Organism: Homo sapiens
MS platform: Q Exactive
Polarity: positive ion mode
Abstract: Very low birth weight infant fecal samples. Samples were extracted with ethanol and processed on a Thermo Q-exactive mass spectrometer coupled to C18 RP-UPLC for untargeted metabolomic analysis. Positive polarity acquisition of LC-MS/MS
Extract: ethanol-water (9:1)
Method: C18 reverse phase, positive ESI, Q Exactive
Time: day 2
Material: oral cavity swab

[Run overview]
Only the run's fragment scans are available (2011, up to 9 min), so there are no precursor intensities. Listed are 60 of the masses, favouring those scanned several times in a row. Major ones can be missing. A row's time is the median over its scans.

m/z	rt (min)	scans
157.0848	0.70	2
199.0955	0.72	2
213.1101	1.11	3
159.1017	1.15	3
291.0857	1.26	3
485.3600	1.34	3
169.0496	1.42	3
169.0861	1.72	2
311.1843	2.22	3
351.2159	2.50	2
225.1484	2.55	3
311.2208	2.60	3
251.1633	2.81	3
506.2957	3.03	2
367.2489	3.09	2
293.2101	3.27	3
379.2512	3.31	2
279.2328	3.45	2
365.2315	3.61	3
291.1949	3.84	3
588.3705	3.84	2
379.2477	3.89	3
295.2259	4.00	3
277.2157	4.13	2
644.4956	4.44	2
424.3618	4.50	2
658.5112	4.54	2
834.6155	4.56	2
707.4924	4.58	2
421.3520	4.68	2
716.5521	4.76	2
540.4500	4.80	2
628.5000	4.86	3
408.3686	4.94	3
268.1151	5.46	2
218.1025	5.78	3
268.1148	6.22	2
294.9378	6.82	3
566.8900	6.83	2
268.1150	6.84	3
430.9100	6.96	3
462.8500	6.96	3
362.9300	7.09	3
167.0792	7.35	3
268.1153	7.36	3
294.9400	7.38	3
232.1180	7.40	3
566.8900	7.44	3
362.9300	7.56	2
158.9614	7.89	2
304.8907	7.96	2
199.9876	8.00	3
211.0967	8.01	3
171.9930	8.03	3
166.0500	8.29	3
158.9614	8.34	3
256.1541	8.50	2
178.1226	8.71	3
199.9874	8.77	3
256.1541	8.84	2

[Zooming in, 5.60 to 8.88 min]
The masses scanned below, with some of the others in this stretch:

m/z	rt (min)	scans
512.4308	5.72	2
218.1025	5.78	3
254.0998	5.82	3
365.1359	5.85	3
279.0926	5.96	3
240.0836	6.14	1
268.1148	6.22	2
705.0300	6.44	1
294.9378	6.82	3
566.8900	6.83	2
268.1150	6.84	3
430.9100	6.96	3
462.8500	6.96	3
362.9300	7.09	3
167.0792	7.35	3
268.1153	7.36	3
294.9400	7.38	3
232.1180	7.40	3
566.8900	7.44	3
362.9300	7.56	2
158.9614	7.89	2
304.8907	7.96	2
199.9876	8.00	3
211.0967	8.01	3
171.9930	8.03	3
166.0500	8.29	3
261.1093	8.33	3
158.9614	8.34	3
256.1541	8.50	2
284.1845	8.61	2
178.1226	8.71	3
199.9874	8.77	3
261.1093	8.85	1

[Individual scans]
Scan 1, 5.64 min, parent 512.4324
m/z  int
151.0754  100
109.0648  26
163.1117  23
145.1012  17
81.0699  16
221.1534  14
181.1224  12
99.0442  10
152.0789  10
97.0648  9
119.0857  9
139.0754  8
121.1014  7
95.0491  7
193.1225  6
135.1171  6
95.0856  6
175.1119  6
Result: Tentative composition C30H58NO5+. This scan alone may not settle the call.
Peak formulas, by exact mass:
- 81.0699 = C6H9+
- 95.0491 = C6H7O+
- 95.0856 = C7H11+
- 97.0648 = C6H9O+
- 99.0442 = C5H7O2+
- 109.0648 = C7H9O+
- 119.0857 = C9H11+
- 135.1171 = C10H15+
- 139.0754 = C8H11O2+
- 145.1012 = C11H13+
- 151.0754 = C9H11O2+
- 163.1117 = C11H15O+
- 175.1119 = C12H15O+
- 181.1224 = C11H17O2+
- 193.1225 = C12H17O2+
- 221.1534 = C14H21O2+

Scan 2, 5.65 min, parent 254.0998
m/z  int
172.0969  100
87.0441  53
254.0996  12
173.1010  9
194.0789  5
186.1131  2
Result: Tentatively 2-[acetyl(2-acetyloxyethyl)amino]ethyl acetate, CC(=O)OCCN(CCOC(C)=O)C(C)=O (C10H17NO5, [M+Na]+).
Structure candidates for C10H17NO5 [M+Na]+, most likely first:
- 65% 2-[acetyl(2-acetyloxyethyl)amino]ethyl acetate, CC(=O)OCCN(CCOC(C)=O)C(C)=O
- 35% something else
Peak formulas, by exact mass:
- 87.0441 = C4H7O2+
- 172.0969 = C8H14NO3+ loss of C2H3NaO2
- 194.0789 = C8H13NNaO3+ loss of C2H4O2
- 254.0996 = C10H17NNaO5+ (precursor)

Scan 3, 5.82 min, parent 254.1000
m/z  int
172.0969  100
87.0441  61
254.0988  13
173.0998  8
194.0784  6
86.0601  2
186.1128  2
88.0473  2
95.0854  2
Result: Tentatively 2-[acetyl(2-acetyloxyethyl)amino]ethyl acetate, CC(=O)OCCN(CCOC(C)=O)C(C)=O (C10H17NO5, [M+Na]+). Class: Carboxylic acids and derivatives.
Structure candidates for C10H17NO5 [M+Na]+, most likely first:
- 65% 2-[acetyl(2-acetyloxyethyl)amino]ethyl acetate, CC(=O)OCCN(CCOC(C)=O)C(C)=O
- 35% something else
Peak formulas, by exact mass:
- 87.0441 = C4H7O2+
- 172.0969 = C8H14NO3+ loss of C2H3NaO2
- 194.0784 = C8H13NNaO3+ loss of C2H4O2
- 254.0988 = C10H17NNaO5+ (precursor)

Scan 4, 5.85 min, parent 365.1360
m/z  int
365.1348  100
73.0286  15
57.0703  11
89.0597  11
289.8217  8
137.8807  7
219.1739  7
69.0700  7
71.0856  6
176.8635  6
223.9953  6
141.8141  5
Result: Tentatively Di(propylene glycol) dibenzoate, CC(COCC(C)OC(=O)c1ccccc1)OC(=O)c1ccccc1 (C20H22O5, [M+Na]+). Class: Benzene and substituted derivatives. Another ion of the same compound would help confirm this.
Peak formulas, by exact mass:
- 57.0703 = C4H9+
- 69.0700 = C5H9+
- 71.0856 = C5H11+
- 73.0286 = C3H5O2+
- 365.1348 = C20H22NaO5+ (precursor)

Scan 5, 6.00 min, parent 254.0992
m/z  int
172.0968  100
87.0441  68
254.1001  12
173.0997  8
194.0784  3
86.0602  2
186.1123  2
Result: Tentatively 2-[acetyl(2-acetyloxyethyl)amino]ethyl acetate, CC(=O)OCCN(CCOC(C)=O)C(C)=O (C10H17NO5, [M+Na]+). Class: Carboxylic acids and derivatives.
Structure candidates for C10H17NO5 [M+Na]+, most likely first:
- 65% 2-[acetyl(2-acetyloxyethyl)amino]ethyl acetate, CC(=O)OCCN(CCOC(C)=O)C(C)=O
- 35% something else
Peak formulas, by exact mass:
- 87.0441 = C4H7O2+
- 172.0968 = C8H14NO3+ loss of C2H3NaO2
- 254.1001 = C10H17NNaO5+ (precursor)

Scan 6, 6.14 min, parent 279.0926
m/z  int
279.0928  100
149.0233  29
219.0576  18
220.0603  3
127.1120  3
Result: Composition C18H16OP+; not identified further. This scan alone may not settle the call.

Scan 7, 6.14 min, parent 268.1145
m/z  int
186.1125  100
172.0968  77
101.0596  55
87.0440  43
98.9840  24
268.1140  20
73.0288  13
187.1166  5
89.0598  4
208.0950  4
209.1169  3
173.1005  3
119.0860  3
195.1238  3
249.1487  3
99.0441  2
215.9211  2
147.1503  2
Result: Likely formula C11H19NO5 ([M+Na]+, ion C11H19NNaO5+). Another ion of the same compound would help confirm this.
Peak formulas, by exact mass:
- 73.0288 = C3H5O2+
- 87.0440 = C4H7O2+
- 101.0596 = C5H9O2+
- 172.0968 = C8H14NO3+ loss of C3H5NaO2
- 186.1125 = C9H16NO3+ loss of C2H3NaO2
- 268.1140 = C11H19NNaO5+ (precursor)

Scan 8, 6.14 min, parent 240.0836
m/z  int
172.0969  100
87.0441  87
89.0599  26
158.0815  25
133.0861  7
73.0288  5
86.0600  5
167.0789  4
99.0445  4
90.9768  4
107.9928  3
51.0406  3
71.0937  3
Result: Likely formula C9H15NO5 ([M+Na]+, ion C9H15NNaO5+). Another ion of the same compound would help confirm this.
Peak formulas, by exact mass:
- 73.0288 = C3H5O2+
- 86.0600 = C4H8NO+
- 87.0441 = C4H7O2+
- 89.0599 = C4H9O2+
- 99.0445 = C5H7O2+
- 133.0861 = C6H13O3+
- 158.0815 = C7H12NO3+ loss of C2H3NaO2
- 172.0969 = C8H14NO3+ loss of CHNaO2

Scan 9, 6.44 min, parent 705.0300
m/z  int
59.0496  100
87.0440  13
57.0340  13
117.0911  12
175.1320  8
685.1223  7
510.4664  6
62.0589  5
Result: Low-mass fragments fit 87.0440 C4H7O2+, 62.0589 C2H8NO+, 59.0496 C3H7O+, 57.0340 C3H5O+.

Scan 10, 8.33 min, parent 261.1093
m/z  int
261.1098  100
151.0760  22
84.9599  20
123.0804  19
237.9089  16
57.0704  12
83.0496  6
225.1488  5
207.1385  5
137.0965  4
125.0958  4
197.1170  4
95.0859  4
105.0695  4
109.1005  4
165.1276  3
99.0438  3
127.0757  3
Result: Likely formula C13H18O4 ([M+Na]+, ion C13H18NaO4+). Class: Benzene and substituted derivatives. Another ion of the same compound would help confirm this.
Peak formulas, by exact mass:
- 57.0704 = C4H9+
- 83.0496 = C5H7O+
- 95.0859 = C7H11+
- 99.0438 = C5H7O2+
- 105.0695 = C8H9+
- 109.1005 = C8H13+
- 127.0757 = C7H11O2+
- 137.0965 = C9H13O+
- 151.0760 = C9H11O2+
- 165.1276 = C11H17O+ loss of C2HNaO3
- 197.1170 = C11H17O3+ loss of C2HNaO
- 261.1098 = C13H18NaO4+ (precursor)

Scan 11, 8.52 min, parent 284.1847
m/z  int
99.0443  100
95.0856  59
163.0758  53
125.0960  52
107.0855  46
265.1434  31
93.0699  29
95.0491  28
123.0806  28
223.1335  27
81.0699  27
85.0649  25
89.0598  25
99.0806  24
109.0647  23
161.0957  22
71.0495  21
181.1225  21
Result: Composition C15H26NO4+; not identified further.
Peak formulas, by exact mass:
- 71.0495 = C4H7O+
- 81.0699 = C6H9+
- 85.0649 = C5H9O+
- 93.0699 = C7H9+
- 95.0491 = C6H7O+
- 95.0856 = C7H11+
- 99.0443 = C5H7O2+
- 99.0806 = C6H11O+
- 107.0855 = C8H11+
- 109.0647 = C7H9O+
- 181.1225 = C11H17O2+
- 223.1335 = C13H19O3+ loss of C2H7NO

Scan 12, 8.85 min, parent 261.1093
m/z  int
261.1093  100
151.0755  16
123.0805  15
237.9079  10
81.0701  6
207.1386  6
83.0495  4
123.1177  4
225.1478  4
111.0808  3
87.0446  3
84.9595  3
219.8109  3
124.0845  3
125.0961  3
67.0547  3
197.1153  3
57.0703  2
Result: Likely formula C13H18O4 ([M+Na]+, ion C13H18NaO4+). Class: Benzene and substituted derivatives. Another ion of the same compound would help confirm this.
Peak formulas, by exact mass:
- 57.0703 = C4H9+
- 67.0547 = C5H7+
- 81.0701 = C6H9+
- 83.0495 = C5H7O+
- 87.0446 = C4H7O2+
- 111.0808 = C7H11O+
- 123.1177 = C9H15+
- 151.0755 = C9H11O2+
- 261.1093 = C13H18NaO4+ (precursor)

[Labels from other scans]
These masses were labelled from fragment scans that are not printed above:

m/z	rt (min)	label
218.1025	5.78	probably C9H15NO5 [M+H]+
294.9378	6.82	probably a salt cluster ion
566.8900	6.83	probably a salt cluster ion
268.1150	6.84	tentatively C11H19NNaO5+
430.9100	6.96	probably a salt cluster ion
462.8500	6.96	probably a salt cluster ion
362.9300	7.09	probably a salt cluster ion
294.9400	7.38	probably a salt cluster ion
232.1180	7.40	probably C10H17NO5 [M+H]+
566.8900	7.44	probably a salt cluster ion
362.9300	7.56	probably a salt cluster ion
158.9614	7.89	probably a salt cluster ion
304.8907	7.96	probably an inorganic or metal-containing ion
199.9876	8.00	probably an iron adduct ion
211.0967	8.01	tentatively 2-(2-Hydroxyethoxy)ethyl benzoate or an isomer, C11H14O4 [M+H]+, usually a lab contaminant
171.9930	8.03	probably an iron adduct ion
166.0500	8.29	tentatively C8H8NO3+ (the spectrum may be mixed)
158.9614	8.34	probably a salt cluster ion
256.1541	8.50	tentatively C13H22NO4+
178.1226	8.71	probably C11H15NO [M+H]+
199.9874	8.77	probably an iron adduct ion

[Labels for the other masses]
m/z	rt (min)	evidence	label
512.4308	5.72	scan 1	tentatively C30H58NO5+
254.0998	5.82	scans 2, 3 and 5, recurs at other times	tentatively 2-[acetyl(2-acetyloxyethyl)amino]ethyl acetate, C10H17NO5 [M+Na]+, usually a lab contaminant (perhaps background, or a peak's tail)
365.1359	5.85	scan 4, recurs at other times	tentatively Di(propylene glycol) dibenzoate, C20H22O5 [M+Na]+, usually a lab contaminant (perhaps background, or a peak's tail)
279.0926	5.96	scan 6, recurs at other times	probably C18H16OP+ (perhaps background, or a peak's tail)
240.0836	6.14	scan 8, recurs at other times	probably C9H15NO5 [M+Na]+ (perhaps background, or a peak's tail)
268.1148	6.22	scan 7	probably C11H19NO5 [M+Na]+
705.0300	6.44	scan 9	not assigned
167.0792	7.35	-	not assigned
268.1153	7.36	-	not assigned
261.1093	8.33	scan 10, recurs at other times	probably C13H18O4 [M+Na]+ (perhaps background, or a peak's tail)
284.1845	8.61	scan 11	C15H26NO4+
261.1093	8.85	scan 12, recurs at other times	probably C13H18O4 [M+Na]+ (perhaps background, or a peak's tail)